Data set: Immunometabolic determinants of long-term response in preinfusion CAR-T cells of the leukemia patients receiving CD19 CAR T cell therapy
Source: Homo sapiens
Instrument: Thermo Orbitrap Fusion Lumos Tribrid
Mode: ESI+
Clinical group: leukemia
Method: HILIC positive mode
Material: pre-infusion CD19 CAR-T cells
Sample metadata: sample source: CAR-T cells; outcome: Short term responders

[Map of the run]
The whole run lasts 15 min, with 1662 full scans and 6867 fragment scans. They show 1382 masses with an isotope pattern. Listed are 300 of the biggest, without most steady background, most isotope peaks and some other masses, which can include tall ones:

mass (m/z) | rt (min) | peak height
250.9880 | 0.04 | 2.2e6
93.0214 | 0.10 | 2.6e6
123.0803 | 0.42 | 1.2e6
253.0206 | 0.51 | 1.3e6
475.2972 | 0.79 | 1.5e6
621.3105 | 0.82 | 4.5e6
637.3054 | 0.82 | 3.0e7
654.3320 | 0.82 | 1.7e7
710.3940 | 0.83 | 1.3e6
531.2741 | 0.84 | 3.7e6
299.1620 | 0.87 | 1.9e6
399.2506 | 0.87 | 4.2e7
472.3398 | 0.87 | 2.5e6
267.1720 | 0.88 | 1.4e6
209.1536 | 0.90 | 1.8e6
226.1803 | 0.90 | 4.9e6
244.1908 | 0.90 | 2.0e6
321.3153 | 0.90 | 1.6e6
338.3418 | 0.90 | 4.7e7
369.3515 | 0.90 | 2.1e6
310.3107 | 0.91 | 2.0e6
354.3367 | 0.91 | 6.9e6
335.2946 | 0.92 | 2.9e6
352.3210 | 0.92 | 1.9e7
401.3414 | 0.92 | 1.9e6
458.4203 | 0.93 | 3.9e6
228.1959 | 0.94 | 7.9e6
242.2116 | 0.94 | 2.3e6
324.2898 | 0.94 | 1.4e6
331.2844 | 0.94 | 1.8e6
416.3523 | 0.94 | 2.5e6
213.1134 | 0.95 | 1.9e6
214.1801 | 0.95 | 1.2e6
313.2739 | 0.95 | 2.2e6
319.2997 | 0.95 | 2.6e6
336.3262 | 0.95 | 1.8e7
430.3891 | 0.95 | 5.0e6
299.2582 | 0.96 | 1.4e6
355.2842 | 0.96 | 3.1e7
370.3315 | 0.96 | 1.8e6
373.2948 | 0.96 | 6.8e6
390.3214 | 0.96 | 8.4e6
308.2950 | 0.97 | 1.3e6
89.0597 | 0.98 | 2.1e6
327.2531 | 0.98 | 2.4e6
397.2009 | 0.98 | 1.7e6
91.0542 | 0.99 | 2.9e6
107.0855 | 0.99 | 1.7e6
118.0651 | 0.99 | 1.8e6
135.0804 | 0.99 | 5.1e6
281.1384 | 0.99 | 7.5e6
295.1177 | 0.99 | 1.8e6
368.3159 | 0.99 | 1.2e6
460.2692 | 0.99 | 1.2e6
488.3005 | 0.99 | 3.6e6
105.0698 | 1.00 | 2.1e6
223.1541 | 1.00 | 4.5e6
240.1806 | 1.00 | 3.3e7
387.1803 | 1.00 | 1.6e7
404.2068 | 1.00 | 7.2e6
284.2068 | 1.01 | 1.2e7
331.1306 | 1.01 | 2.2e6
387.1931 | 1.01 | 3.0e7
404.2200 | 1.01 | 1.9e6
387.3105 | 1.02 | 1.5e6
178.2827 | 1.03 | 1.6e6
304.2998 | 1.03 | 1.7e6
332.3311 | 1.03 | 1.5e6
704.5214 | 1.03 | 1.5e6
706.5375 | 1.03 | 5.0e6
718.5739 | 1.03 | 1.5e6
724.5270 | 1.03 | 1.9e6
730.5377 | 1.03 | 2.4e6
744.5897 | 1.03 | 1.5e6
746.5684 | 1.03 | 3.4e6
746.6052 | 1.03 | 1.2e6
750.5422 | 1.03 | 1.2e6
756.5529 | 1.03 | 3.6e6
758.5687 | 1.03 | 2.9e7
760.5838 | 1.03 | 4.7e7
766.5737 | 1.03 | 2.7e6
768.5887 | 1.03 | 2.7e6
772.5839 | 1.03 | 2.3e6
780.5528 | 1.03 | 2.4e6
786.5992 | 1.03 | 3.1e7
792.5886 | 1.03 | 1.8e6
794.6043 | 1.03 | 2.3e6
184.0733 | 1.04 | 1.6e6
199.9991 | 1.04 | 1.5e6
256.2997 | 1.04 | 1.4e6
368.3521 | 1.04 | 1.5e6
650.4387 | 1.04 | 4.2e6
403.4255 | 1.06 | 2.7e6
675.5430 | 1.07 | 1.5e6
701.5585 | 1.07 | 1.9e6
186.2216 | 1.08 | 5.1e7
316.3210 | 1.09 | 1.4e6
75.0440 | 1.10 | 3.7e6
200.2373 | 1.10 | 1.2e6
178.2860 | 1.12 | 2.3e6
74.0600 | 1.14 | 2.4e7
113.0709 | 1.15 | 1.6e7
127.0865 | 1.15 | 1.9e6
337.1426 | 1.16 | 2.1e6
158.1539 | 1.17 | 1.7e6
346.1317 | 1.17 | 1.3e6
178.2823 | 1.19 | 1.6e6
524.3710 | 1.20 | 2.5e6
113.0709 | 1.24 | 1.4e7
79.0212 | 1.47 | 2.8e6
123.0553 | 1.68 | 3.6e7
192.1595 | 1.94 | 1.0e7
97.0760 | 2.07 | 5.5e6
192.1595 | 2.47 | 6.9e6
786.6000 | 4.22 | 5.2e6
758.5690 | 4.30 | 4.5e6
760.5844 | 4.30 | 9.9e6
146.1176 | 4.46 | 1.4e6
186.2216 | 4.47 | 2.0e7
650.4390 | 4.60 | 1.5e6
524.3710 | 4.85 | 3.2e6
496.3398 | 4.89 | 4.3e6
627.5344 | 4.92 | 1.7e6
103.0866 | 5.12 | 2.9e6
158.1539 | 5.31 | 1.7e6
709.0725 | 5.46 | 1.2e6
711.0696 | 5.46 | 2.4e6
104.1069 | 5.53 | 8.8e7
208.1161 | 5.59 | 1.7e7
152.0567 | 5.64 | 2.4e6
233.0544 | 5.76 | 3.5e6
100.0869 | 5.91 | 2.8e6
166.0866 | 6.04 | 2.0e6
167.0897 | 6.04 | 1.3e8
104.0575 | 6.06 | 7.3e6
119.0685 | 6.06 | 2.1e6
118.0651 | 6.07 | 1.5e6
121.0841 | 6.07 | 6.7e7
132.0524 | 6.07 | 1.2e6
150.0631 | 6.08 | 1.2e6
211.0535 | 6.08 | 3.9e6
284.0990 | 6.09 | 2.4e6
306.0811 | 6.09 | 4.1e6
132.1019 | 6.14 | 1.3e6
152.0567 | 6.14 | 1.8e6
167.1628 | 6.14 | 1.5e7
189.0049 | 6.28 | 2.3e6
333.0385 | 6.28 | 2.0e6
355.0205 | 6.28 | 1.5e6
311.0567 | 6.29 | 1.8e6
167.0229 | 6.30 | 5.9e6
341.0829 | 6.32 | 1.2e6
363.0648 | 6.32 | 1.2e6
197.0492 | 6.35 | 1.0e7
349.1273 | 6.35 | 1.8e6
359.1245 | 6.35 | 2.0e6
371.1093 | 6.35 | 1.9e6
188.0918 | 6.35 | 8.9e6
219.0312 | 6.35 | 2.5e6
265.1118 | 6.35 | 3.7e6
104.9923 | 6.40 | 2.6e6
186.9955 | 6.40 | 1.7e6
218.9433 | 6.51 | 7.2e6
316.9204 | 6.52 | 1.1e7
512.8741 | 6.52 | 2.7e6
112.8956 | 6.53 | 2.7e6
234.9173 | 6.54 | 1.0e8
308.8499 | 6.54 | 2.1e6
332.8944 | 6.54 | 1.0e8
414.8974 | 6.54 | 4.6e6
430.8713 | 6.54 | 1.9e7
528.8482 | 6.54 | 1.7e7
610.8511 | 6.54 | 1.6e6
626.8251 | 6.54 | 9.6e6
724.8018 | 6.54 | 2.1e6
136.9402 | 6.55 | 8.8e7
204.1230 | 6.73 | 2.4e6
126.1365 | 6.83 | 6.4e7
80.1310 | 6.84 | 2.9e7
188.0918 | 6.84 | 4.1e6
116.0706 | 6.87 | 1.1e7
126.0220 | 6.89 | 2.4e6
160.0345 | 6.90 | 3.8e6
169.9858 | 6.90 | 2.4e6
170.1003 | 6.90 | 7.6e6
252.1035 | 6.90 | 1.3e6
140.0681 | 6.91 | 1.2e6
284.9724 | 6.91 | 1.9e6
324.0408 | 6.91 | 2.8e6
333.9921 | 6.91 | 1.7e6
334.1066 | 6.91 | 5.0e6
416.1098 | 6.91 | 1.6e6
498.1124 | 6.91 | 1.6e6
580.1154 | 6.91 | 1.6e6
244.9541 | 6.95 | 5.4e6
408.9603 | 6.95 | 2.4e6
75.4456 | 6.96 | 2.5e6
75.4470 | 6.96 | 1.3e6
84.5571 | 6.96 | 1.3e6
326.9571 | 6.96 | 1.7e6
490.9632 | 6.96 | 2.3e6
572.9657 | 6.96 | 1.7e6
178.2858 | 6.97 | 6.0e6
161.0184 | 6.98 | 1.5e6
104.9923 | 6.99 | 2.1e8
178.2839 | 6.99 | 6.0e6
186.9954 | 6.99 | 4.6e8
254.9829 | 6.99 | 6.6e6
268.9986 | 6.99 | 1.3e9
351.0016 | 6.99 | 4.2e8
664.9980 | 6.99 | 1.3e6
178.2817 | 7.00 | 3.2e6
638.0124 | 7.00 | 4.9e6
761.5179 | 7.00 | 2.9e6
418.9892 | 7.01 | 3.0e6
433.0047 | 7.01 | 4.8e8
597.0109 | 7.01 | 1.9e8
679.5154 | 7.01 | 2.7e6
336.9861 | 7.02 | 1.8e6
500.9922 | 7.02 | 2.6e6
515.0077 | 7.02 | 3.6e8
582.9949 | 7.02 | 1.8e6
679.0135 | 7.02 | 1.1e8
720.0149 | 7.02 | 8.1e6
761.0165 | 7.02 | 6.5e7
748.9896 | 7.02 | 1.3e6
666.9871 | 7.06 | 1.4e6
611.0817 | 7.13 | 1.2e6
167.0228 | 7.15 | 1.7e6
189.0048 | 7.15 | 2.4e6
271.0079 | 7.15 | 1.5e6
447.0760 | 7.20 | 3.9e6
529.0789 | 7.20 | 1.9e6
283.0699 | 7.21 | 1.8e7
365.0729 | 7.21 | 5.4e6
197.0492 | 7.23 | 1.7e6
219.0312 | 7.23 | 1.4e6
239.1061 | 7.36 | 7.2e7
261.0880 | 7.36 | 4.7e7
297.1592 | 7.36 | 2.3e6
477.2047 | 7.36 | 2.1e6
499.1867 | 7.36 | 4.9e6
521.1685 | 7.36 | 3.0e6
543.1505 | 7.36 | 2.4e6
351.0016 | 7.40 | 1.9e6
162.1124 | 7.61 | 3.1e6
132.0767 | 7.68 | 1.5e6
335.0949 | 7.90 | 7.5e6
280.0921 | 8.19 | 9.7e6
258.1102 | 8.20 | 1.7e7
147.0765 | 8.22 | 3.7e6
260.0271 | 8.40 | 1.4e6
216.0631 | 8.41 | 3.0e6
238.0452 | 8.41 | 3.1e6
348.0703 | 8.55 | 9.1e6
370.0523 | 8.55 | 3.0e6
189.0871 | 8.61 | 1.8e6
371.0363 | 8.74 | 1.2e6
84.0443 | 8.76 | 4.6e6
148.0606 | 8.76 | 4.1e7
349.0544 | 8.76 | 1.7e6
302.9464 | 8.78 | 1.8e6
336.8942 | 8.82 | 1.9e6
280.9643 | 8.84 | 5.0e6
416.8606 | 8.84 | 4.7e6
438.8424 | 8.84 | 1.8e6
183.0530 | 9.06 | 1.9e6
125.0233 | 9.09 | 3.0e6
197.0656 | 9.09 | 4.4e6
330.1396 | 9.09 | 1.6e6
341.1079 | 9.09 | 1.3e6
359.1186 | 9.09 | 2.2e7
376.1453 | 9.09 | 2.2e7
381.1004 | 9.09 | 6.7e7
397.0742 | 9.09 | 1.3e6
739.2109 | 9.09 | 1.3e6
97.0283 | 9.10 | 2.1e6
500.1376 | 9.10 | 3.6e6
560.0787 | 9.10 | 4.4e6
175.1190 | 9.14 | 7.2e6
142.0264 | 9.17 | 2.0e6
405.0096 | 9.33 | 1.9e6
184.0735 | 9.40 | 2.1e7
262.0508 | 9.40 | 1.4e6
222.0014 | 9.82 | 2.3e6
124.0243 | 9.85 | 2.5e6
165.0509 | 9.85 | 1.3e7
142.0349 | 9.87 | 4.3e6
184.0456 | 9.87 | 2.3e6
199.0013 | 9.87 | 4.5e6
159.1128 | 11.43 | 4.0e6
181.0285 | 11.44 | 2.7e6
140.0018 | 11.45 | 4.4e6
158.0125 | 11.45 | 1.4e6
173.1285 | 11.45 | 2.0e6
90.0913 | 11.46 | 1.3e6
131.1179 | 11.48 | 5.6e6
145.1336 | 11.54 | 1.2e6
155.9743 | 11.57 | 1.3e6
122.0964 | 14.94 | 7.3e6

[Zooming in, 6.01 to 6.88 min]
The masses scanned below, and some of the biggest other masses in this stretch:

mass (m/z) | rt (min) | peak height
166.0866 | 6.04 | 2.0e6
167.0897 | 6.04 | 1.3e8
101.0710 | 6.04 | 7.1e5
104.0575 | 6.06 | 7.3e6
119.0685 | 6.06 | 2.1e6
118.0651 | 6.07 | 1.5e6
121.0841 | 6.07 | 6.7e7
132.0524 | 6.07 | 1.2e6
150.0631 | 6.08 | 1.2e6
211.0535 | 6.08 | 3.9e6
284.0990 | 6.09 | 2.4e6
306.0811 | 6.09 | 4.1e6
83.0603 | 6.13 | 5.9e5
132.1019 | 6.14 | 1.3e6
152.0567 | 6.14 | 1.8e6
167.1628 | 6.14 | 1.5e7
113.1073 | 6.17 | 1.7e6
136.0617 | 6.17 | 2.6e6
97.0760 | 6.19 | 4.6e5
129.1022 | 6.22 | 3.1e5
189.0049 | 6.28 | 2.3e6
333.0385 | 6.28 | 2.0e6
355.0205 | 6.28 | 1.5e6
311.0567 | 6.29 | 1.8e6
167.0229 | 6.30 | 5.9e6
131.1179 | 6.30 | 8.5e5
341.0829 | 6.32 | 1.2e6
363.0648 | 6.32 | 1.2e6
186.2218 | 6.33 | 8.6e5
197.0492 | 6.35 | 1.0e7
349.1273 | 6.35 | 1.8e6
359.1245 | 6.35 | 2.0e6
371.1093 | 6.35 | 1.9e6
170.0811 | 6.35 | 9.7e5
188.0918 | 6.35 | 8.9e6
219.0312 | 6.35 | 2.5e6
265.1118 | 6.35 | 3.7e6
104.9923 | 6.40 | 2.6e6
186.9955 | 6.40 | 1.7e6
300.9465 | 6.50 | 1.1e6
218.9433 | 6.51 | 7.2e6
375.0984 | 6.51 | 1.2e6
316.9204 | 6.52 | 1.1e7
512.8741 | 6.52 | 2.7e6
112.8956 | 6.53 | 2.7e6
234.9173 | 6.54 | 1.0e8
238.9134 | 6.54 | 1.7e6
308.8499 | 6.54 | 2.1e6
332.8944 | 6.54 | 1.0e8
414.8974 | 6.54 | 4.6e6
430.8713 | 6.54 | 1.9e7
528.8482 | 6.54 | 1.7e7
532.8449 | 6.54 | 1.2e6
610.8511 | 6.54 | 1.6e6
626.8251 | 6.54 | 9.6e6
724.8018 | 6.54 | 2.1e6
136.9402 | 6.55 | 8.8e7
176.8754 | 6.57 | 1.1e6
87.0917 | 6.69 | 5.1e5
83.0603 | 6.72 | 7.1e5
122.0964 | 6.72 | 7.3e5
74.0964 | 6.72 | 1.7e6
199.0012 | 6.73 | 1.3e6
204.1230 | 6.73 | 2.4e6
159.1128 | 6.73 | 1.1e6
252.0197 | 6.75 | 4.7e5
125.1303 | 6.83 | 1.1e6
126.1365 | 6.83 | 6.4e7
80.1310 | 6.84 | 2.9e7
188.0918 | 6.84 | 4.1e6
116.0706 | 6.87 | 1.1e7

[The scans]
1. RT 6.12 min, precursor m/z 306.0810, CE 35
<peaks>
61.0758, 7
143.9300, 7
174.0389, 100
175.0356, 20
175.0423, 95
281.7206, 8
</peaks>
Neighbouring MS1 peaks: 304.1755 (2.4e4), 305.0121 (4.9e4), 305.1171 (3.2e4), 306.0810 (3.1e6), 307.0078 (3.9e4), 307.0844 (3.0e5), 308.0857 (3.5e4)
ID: Ion C10H13N5NaO5+, likely [M+Na]+ of C10H13N5O5; structure open. Estimated probability 0.93. Likely class: Purine nucleosides. This ion alone may not settle the call.
Peaks:
  61.0758: C2H9N2+
  174.0389: C5H5N5NaO+ loss of C5H8O4
  175.0356: C5H7N2O5+ loss of C5H6N3Na

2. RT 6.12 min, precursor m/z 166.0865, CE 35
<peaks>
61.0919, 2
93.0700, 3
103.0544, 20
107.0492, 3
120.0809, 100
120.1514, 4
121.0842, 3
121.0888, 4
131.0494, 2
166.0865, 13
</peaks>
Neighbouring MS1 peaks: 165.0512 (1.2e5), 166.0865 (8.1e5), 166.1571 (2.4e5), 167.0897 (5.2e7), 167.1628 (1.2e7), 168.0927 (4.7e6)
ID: [M+H]+, C9H11NO2, OC(=O)C(N)Cc1ccccc1, Phenylalanine [level 2]. Belongs to Organic acids and derivatives / Carboxylic acids and derivatives.
Peaks:
  93.0700: C7H9+ loss of C2H3NO2
  103.0544: C8H7+ loss of CH5NO2
  107.0492: C7H7O+ loss of C2H5NO
  120.0809: C8H10N+ loss of CH2O2
  131.0494: C9H7O+ loss of H2O + NH3
  166.0865: precursor

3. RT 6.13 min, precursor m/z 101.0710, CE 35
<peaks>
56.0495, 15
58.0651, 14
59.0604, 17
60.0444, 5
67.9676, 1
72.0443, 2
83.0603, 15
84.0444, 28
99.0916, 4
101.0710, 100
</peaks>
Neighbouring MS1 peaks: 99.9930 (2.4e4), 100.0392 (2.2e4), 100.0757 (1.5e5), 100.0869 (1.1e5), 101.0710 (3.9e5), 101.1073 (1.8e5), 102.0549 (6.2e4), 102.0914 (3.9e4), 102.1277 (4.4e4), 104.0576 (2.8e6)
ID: Ion C4H9N2O+, likely [M+H]+ of C4H8N2O; structure open. Estimated probability 0.92.
Peaks:
  56.0495: C3H6N+ loss of CH3NO
  58.0651: C3H8N+ loss of HNCO
  59.0604: C2H7N2+ loss of C2H2O
  60.0444: C2H6NO+ loss of C2H3N
  72.0443: C3H6NO+ loss of CH3N
  83.0603: C4H7N2+ loss of H2O
  84.0444: C4H6NO+ loss of NH3
  101.0710: precursor

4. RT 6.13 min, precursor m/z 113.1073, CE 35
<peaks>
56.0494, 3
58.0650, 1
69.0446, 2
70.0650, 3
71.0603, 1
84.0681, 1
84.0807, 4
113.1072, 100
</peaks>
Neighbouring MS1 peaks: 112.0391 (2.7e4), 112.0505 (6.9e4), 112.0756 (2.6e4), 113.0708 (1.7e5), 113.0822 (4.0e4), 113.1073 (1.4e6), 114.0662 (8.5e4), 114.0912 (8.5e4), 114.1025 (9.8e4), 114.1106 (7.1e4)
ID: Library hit: 1,4-Diazabicyclo[2.2.2]octane; C6H12N2; [M+H]+; C1CN2CCN1CC2.
Peaks:
  56.0494: C3H6N+ loss of C3H7N
  58.0650: C3H8N+ loss of C3H5N
  70.0650: C4H8N+ loss of C2H5N
  84.0807: C5H10N+ loss of CH3N
  113.1072: precursor

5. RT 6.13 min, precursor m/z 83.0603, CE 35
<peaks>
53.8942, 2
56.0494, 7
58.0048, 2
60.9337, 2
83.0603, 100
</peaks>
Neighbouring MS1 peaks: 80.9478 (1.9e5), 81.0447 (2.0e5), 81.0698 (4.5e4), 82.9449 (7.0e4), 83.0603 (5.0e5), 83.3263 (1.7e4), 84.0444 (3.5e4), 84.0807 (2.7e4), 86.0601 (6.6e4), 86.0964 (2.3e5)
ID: Ion C4H7N2+, likely [M+H]+ of C4H6N2; structure open. Estimated probability 0.94.
Peaks:
  56.0494: C3H6N+ loss of HCN
  83.0603: precursor
Ranked candidates for C4H6N2 [M+H]+:
  Fomepizole, Cc1cn[nH]c1: 41%
  1-Methylimidazole, Cn1ccnc1: 16%
  4-methylimidazole, Cc1cnc[nH]1: 6%
  other: 37%

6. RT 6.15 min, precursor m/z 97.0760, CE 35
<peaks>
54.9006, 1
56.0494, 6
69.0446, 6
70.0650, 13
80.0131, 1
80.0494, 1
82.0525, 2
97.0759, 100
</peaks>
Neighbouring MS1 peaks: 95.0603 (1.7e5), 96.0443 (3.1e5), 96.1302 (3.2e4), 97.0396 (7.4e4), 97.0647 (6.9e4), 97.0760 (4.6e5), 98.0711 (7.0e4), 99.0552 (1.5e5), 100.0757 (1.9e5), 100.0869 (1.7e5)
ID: Ion formula C5H9N2+; adduct and structure open. Estimated probability 1.00.
Peaks:
  56.0494: C3H6N+ loss of C2H3N
  69.0446: C3H5N2+ loss of C2H4
  70.0650: C4H8N+ loss of HCN
  80.0494: C5H6N+ loss of NH3
  97.0759: precursor

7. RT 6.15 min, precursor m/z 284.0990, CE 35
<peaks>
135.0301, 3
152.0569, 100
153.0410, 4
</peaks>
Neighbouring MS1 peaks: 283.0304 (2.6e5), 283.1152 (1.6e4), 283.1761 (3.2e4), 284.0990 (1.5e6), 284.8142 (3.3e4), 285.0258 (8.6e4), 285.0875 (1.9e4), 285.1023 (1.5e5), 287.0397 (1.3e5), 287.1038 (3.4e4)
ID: Elutes with scan 1, and together they fit one molecule, C10H13N5O5, as [M+Na]+ there and [M+H]+ here. So this ion is probably C10H14N5O5+.
Peaks:
  152.0569: C5H6N5O+ loss of C5H8O4
Ranked candidates for C10H13N5O5 [M+H]+:
  Guanosine, Nc1nc2c(ncn2C2OC(CO)C(O)C2O)c(=O)[nH]1: 35%
  other: 65%

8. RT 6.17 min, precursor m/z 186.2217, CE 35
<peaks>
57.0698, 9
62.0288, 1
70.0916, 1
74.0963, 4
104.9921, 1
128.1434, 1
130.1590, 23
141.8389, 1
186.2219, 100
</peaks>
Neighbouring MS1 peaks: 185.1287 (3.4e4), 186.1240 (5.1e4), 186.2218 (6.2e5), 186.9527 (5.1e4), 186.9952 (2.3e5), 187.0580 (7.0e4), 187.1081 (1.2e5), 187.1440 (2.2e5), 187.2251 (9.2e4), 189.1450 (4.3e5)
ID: Ion formula C12H28N+; adduct and structure open. Estimated probability 1.00. Likely class: Organonitrogen compounds.
Peaks:
  57.0698: C4H9+ loss of C8H19N
  74.0963: C4H12N+ loss of C8H16
  128.1434: C8H18N+ loss of C4H10
  130.1590: C8H20N+ loss of C4H8
  186.2219: precursor

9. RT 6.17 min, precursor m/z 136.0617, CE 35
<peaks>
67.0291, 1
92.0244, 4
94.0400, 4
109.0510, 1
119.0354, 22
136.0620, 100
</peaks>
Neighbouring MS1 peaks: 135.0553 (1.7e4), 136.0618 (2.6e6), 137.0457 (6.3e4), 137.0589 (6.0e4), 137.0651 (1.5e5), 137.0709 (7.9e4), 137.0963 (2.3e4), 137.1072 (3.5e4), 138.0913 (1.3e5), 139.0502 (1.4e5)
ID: Adenine, C5H5N5, [M+H]+, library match (level 2). SMILES Nc1ncnc2[nH]cnc12.
Peaks:
  67.0291: C3H3N2+ loss of C2H3N3
  92.0244: C4H2N3+ loss of CH4N2
  94.0400: C4H4N3+ loss of CH2N2
  109.0510: C4H5N4+ loss of HCN
  119.0354: C5H3N4+ loss of NH3
  136.0620: precursor

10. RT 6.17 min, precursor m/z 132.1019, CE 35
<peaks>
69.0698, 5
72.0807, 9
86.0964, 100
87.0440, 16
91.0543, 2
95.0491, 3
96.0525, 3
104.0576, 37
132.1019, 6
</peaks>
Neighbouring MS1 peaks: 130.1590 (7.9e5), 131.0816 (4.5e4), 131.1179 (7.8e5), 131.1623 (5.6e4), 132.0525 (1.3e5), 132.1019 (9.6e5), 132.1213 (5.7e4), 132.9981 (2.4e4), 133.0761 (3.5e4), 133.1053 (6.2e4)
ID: Ion C6H14NO2+, likely [M+H]+ of C6H13NO2; structure open. Estimated probability 0.98. Likely class: Carboxylic acids and derivatives.
Peaks:
  69.0698: C5H9+ loss of CH5NO2
  72.0807: C4H10N+ loss of C2H4O2
  86.0964: C5H12N+ loss of CH2O2
  87.0440: C4H7O2+ loss of C2H7N
  132.1019: precursor
Ranked candidates for C6H13NO2 [M+H]+:
  Leucine, CC(C)CC(N)C(=O)O: 44%
  Isoleucine, CCC(C)C(N)C(=O)O: 9%
  other: 47%

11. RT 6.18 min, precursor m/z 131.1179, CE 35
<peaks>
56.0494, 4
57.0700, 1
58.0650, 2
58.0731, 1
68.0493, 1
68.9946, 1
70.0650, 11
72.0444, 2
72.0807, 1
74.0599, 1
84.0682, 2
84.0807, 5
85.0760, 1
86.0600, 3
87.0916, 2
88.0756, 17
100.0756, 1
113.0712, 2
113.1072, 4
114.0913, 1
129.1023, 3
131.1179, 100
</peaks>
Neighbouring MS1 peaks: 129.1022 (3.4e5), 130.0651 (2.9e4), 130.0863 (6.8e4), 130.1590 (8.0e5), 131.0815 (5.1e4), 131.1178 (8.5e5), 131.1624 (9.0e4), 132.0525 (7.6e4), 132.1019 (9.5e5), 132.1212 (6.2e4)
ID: Level 3: C6H14N2O | [M+H]+ | 1-Piperazineethanol or isomer | OCCN1CCNCC1.
Peaks:
  56.0494: C3H6N+ loss of C3H9NO
  58.0650: C3H8N+ loss of C3H7NO
  70.0650: C4H8N+ loss of C2H7NO
  84.0807: C5H10N+ loss of CH5NO
  88.0756: C4H10NO+ loss of C2H5N
  113.1072: C6H13N2+ loss of H2O
  131.1179: precursor

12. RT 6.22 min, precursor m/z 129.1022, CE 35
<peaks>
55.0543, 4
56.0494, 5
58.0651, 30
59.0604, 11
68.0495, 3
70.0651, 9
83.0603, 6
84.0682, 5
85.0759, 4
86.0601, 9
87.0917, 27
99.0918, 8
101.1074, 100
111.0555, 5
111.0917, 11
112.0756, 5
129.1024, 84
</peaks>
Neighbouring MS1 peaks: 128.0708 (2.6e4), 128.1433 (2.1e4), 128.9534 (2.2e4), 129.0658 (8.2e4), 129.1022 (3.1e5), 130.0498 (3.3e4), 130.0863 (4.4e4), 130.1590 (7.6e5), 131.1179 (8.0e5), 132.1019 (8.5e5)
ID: Ion C6H13N2O+, likely [M+H]+ of C6H12N2O; structure open. Estimated probability 0.98.
Peaks:
  56.0494: C3H6N+ loss of C3H7NO
  58.0651: C3H8N+ loss of C3H5NO
  59.0604: C2H7N2+ loss of C4H6O
  70.0651: C4H8N+ loss of C2H5NO
  83.0603: C4H7N2+ loss of C2H6O
  85.0759: C4H9N2+ loss of C2H4O
  86.0601: C4H8NO+ loss of C2H5N
  87.0917: C4H11N2+ loss of C2H2O
  99.0918: C5H11N2+ loss of CH2O
  101.1074: C5H13N2+ loss of CO
  111.0917: C6H11N2+ loss of H2O
  112.0756: C6H10NO+ loss of NH3
  129.1024: precursor
Ranked candidates for C6H12N2O [M+H]+:
  4-methylpiperazine-1-carbaldehyde, CN1CCN(C=O)CC1: 35%
  1-Acetylpiperazine, CC(=O)N1CCNCC1: 4%
  other: 61%

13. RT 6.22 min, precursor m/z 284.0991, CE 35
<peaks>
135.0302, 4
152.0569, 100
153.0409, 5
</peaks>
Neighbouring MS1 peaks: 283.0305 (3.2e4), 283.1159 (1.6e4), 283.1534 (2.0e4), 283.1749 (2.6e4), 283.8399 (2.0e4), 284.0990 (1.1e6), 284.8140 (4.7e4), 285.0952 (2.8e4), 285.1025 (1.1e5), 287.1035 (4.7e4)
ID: Elutes with scan 1, and the two masses fit one molecule, C10H13N5O5, as [M+Na]+ there and [M+H]+ here. The ion is then C10H14N5O5+.
Peaks:
  152.0569: C5H6N5O+ loss of C5H8O4
  153.0409: C5H5N4O2+ loss of C5H9NO3
Ranked candidates for C10H13N5O5 [M+H]+:
  Guanosine, Nc1nc2c(ncn2C2OC(CO)C(O)C2O)c(=O)[nH]1: 35%
  other: 65%

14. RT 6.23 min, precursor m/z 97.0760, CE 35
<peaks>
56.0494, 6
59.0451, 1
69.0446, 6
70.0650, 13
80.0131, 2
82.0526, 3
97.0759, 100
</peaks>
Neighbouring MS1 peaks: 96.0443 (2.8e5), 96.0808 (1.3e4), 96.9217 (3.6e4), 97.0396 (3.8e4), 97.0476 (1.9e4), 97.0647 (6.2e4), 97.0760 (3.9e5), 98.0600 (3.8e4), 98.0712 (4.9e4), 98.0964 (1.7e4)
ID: Ion formula C5H9N2+; adduct and structure open. Estimated probability 1.00.
Peaks:
  56.0494: C3H6N+ loss of C2H3N
  69.0446: C3H5N2+ loss of C2H4
  70.0650: C4H8N+ loss of HCN
  97.0759: precursor

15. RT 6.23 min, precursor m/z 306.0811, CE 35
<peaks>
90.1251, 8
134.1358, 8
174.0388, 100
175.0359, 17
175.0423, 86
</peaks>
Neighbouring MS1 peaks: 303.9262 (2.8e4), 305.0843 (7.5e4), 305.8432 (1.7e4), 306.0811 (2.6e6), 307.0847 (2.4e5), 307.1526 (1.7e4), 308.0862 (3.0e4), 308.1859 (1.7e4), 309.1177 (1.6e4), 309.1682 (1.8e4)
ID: Ion C10H13N5NaO5+, likely [M+Na]+ of C10H13N5O5; structure open. Estimated probability 0.93. Likely class: Purine nucleosides. This ion alone may not settle the call.
Peaks:
  174.0388: C5H5N5NaO+ loss of C5H8O4

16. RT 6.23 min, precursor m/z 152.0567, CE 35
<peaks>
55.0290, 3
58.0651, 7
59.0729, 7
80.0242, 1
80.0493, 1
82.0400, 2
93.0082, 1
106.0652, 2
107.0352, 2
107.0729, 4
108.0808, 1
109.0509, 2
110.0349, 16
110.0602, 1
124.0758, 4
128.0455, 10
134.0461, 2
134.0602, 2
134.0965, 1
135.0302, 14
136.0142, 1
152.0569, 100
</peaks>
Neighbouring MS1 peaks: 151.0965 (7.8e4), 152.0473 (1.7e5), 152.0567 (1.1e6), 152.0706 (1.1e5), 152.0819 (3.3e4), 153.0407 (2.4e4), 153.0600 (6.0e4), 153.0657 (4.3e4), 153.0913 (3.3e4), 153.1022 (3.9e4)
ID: Ion formula C5H6N5O+; adduct and structure open. Estimated probability 1.00.
Peaks:
  55.0290: C2H3N2+ loss of C3H3N3O
  80.0242: C3H2N3+ loss of C2H4N2O
  82.0400: C3H4N3+ loss of C2H2N2O
  93.0082: C4HN2O+ loss of CH5N3
  107.0352: C4H3N4+ loss of CH3NO
  109.0509: C4H5N4+ loss of HNCO
  110.0349: C4H4N3O+ loss of CH2N2
  134.0461: C5H4N5+ loss of H2O
  135.0302: C5H3N4O+ loss of NH3
  152.0569: precursor

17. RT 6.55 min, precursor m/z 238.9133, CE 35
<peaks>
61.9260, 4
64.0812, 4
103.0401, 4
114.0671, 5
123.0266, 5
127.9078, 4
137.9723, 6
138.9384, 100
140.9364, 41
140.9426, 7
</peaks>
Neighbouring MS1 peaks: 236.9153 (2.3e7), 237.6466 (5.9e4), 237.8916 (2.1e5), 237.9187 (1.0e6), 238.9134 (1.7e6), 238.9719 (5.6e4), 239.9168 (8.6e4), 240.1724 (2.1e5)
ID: Likely inorganic or metal-containing ion. This scan alone may not settle the call. Estimated probability 0.78.

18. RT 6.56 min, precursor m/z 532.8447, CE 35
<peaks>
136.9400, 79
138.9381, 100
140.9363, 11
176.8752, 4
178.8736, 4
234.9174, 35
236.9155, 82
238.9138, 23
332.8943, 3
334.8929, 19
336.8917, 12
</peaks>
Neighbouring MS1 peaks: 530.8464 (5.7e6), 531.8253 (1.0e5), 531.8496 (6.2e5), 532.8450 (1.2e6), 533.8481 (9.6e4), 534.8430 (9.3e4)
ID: Likely inorganic or metal-containing ion. Estimated probability 0.80.

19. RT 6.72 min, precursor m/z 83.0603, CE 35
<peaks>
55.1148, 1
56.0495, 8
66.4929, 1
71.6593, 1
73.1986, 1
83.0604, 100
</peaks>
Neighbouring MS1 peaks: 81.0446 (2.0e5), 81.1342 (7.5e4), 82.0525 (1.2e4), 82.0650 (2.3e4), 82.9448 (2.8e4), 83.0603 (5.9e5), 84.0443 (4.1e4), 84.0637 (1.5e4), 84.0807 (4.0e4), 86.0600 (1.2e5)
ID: Ion C4H7N2+, likely [M+H]+ of C4H6N2; structure open. This scan alone may not settle the call. Estimated probability 0.89.
Peaks:
  56.0495: C3H6N+ loss of HCN
  83.0604: precursor
Ranked candidates for C4H6N2 [M+H]+:
  Fomepizole, Cc1cn[nH]c1: 37%
  1-Methylimidazole, Cn1ccnc1: 12%
  4-methylimidazole, Cc1cnc[nH]1: 5%
  other: 46%

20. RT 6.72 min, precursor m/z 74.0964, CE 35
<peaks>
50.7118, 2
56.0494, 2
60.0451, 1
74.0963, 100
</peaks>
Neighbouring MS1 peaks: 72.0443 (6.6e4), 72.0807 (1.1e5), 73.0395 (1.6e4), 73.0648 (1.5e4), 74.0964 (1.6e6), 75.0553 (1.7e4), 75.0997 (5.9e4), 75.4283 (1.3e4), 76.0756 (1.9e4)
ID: Ion formula C4H12N+; adduct and structure open. This scan alone may not settle the call.

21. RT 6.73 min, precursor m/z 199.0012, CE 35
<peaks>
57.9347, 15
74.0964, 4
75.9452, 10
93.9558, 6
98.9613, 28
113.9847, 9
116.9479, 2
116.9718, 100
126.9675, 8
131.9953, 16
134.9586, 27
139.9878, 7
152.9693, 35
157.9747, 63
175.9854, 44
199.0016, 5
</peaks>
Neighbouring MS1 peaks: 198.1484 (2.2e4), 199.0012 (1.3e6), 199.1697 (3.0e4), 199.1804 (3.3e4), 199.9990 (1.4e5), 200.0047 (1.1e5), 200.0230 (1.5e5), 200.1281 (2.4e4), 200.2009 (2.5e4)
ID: Likely inorganic or metal-containing ion. Estimated probability 0.80.

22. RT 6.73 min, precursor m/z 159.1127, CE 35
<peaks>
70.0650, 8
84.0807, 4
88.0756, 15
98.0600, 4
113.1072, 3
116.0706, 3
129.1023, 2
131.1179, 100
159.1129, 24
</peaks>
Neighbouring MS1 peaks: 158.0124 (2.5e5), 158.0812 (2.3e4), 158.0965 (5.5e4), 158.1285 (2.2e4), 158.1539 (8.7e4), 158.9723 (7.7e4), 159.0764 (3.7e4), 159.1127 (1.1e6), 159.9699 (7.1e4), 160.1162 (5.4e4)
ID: Likely 4-(2-hydroxyethyl)piperazine-1-carbaldehyde, O=CN1CCN(CCO)CC1 (C7H14N2O2, [M+H]+). Estimated probability 0.74. Likely class: Diazinanes.
Peaks:
  70.0650: C4H8N+ loss of C3H7NO2
  88.0756: C4H10NO+ loss of C3H5NO
  131.1179: C6H15N2O+ loss of CO
  159.1129: precursor
Ranked candidates for C7H14N2O2 [M+H]+:
  4-(2-hydroxyethyl)piperazine-1-carbaldehyde, O=CN1CCN(CCO)CC1: 74%
  1-(2-hydroxyethyl)-3-methylpiperazin-2-one, CC1NCCN(CCO)C1=O: 3%
  other: 23%

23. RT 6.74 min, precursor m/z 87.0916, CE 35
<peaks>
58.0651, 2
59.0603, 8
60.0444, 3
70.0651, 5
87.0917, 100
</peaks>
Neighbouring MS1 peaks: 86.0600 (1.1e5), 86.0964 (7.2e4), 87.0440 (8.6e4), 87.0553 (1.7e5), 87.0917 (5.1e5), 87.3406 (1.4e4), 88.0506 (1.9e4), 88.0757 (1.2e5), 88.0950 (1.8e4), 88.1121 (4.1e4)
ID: Ion C4H11N2+, likely [M+H]+ of C4H10N2; structure open. Estimated probability 0.88.
Peaks:
  58.0651: C3H8N+ loss of CH3N
  59.0603: C2H7N2+ loss of C2H4
  70.0651: C4H8N+ loss of NH3
  87.0917: precursor
Ranked candidates for C4H10N2 [M+H]+:
  Piperazine, C1CNCCN1: 23%
  2-methylazetidin-2-amine, CC1(N)CCN1: 5%
  pyrrolidin-3-amine, NC1CCNC1: 4%
  other: 68%

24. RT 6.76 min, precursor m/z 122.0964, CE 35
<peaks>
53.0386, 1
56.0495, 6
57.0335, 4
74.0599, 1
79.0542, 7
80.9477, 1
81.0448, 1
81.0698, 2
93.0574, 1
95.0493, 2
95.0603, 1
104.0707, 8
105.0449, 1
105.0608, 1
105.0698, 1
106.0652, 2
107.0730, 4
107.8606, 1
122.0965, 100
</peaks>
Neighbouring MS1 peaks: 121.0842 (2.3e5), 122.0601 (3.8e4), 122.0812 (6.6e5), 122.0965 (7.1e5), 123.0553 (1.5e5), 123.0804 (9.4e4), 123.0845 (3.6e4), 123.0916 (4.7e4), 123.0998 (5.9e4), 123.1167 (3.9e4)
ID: Ion C8H12N+, likely [M+H]+ of C8H11N; structure open. Estimated probability 0.81. The spectrum may be mixed.
Peaks:
  53.0386: C4H5+ loss of C4H7N
  56.0495: C3H6N+ loss of C5H6
  79.0542: C6H7+ loss of C2H5N
  81.0698: C6H9+ loss of C2H3N
  105.0698: C8H9+ loss of NH3
  106.0652: C7H8N+ loss of CH4
  107.0730: C7H9N+•
  122.0965: precursor
Ranked candidates for C8H11N [M+H]+:
  2,4,6-Trimethylpyridine, Cc1cc(C)nc(C)c1: 22%
  3,5-Xylidine, Cc1cc(C)cc(N)c1: 13%
  2,5-Xylidine, Cc1ccc(C)c(N)c1: 7%
  2,4-Dimethylaniline, Cc1ccc(N)c(C)c1: 4%
  other: 54%

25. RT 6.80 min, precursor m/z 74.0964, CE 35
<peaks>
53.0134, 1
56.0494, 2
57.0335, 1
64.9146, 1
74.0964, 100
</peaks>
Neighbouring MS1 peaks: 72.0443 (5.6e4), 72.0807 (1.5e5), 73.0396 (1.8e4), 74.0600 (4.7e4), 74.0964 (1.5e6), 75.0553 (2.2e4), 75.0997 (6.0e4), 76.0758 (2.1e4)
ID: Ion formula C4H12N+; adduct and structure open. Possibly formed in the source.

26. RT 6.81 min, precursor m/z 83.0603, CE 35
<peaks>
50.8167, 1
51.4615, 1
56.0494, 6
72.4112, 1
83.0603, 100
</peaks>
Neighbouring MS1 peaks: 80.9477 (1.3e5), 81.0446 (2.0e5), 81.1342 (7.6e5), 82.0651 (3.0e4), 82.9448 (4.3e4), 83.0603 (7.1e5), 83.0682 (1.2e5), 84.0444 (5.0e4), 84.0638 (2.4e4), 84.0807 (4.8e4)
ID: Ion C4H7N2+, likely [M+H]+ of C4H6N2; structure open. This scan alone may not settle the call. Estimated probability 0.71.
Peaks:
  56.0494: C3H6N+ loss of HCN
  83.0603: precursor
Ranked candidates for C4H6N2 [M+H]+:
  Fomepizole, Cc1cn[nH]c1: 29%
  1-Methylimidazole, Cn1ccnc1: 5%
  4-methylimidazole, Cc1cnc[nH]1: 4%
  2-Methylimidazole, Cc1ncc[nH]1: 3%
  other: 59%

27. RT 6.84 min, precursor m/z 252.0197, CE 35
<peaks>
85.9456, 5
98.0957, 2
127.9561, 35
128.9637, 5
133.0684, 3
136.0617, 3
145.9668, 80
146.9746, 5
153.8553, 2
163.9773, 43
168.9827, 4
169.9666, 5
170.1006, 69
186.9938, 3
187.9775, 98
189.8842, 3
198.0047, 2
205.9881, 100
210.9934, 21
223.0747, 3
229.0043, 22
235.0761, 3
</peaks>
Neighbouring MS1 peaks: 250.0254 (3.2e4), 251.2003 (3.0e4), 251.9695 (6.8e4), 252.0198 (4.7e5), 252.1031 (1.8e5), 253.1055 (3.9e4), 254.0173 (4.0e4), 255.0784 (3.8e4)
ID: Likely inorganic or metal-containing ion. Estimated probability 0.80.

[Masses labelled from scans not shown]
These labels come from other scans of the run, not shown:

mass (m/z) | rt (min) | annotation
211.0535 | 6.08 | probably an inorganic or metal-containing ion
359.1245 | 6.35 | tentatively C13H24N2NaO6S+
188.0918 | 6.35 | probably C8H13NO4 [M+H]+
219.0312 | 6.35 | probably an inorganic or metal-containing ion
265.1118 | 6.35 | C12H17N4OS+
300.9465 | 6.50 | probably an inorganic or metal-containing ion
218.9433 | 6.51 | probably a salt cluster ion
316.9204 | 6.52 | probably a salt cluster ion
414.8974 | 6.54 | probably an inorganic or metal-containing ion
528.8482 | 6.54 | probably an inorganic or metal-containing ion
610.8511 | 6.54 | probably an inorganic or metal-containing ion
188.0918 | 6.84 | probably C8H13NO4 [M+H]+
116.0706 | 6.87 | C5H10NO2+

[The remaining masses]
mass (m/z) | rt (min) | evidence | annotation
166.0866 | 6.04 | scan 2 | putatively Phenylalanine, C9H11NO2 [M+H]+
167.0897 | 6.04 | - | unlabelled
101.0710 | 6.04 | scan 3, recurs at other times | probably C4H8N2O [M+H]+ (perhaps background, or a peak's tail)
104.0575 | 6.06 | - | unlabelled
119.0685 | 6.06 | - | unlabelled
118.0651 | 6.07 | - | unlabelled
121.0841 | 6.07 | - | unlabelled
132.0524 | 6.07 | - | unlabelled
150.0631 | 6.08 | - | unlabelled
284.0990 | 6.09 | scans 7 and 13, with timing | probably [M+H]+ of the molecule that gives 306.0811 (C10H13N5O5)
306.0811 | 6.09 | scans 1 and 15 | probably C10H13N5O5 [M+Na]+
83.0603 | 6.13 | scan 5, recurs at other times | probably C4H6N2 [M+H]+ (perhaps background, or a peak's tail)
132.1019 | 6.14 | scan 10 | probably C6H13NO2 [M+H]+
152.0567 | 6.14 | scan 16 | C5H6N5O+
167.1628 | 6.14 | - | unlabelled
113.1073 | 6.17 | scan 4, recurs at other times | putatively 1,4-Diazabicyclo[2.2.2]octane, C6H12N2 [M+H]+, usually a lab contaminant (perhaps background, or a peak's tail)
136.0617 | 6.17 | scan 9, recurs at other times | putatively Adenine, C5H5N5 [M+H]+ (perhaps background, or a peak's tail)
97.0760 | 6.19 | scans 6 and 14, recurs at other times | C5H9N2+ (perhaps background, or a peak's tail)
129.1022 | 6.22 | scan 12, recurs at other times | probably C6H12N2O [M+H]+ (perhaps background, or a peak's tail)
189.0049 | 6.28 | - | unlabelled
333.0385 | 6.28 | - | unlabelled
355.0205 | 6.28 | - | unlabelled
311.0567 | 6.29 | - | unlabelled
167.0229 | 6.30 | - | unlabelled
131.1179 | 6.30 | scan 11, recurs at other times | tentatively 1-Piperazineethanol or an isomer, C6H14N2O [M+H]+, usually a lab contaminant (perhaps background, or a peak's tail)
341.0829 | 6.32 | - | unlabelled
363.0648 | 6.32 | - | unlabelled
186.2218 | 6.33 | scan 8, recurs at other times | C12H28N+ (perhaps background, or a peak's tail)
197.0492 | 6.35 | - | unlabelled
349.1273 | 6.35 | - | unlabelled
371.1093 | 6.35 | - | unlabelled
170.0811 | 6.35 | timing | probably [M+H-H2O]+ of the molecule that gives 188.0918 (C8H13NO4)
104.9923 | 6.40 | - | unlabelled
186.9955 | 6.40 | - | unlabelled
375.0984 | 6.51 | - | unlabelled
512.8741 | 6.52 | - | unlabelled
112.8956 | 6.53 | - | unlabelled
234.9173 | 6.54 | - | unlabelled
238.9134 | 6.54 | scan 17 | probably an inorganic or metal-containing ion
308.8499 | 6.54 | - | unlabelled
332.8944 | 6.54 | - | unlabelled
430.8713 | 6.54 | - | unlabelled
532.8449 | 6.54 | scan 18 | probably an inorganic or metal-containing ion
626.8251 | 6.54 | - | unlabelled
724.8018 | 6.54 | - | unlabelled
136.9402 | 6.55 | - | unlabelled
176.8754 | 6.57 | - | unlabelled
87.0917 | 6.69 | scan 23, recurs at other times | probably C4H10N2 [M+H]+ (perhaps background, or a peak's tail)
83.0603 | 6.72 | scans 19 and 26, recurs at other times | probably C4H6N2 [M+H]+ (perhaps background, or a peak's tail)
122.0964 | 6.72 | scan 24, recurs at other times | probably C8H11N [M+H]+ (the spectrum may be mixed) (perhaps background, or a peak's tail)
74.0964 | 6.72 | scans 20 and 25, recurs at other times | probably C4H12N+ (perhaps background, or a peak's tail)
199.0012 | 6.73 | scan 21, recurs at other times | probably an inorganic or metal-containing ion (perhaps background, or a peak's tail)
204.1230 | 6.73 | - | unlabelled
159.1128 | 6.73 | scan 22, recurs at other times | likely 4-(2-hydroxyethyl)piperazine-1-carbaldehyde, C7H14N2O2 [M+H]+, usually a lab contaminant (perhaps background, or a peak's tail)
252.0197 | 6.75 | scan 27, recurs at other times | probably an inorganic or metal-containing ion (perhaps background, or a peak's tail)
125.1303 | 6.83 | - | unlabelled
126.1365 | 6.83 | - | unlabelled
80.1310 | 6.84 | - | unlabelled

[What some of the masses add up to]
- At 6.09 min, 2 masses probably come from one molecule, C10H13N5O5: 306.0811 [M+Na]+ and 284.0990 [M+H]+.
- At 6.35 min, 2 masses probably come from one molecule, C8H13NO4: 188.0918 [M+H]+ and 170.0811 [M+H-H2O]+.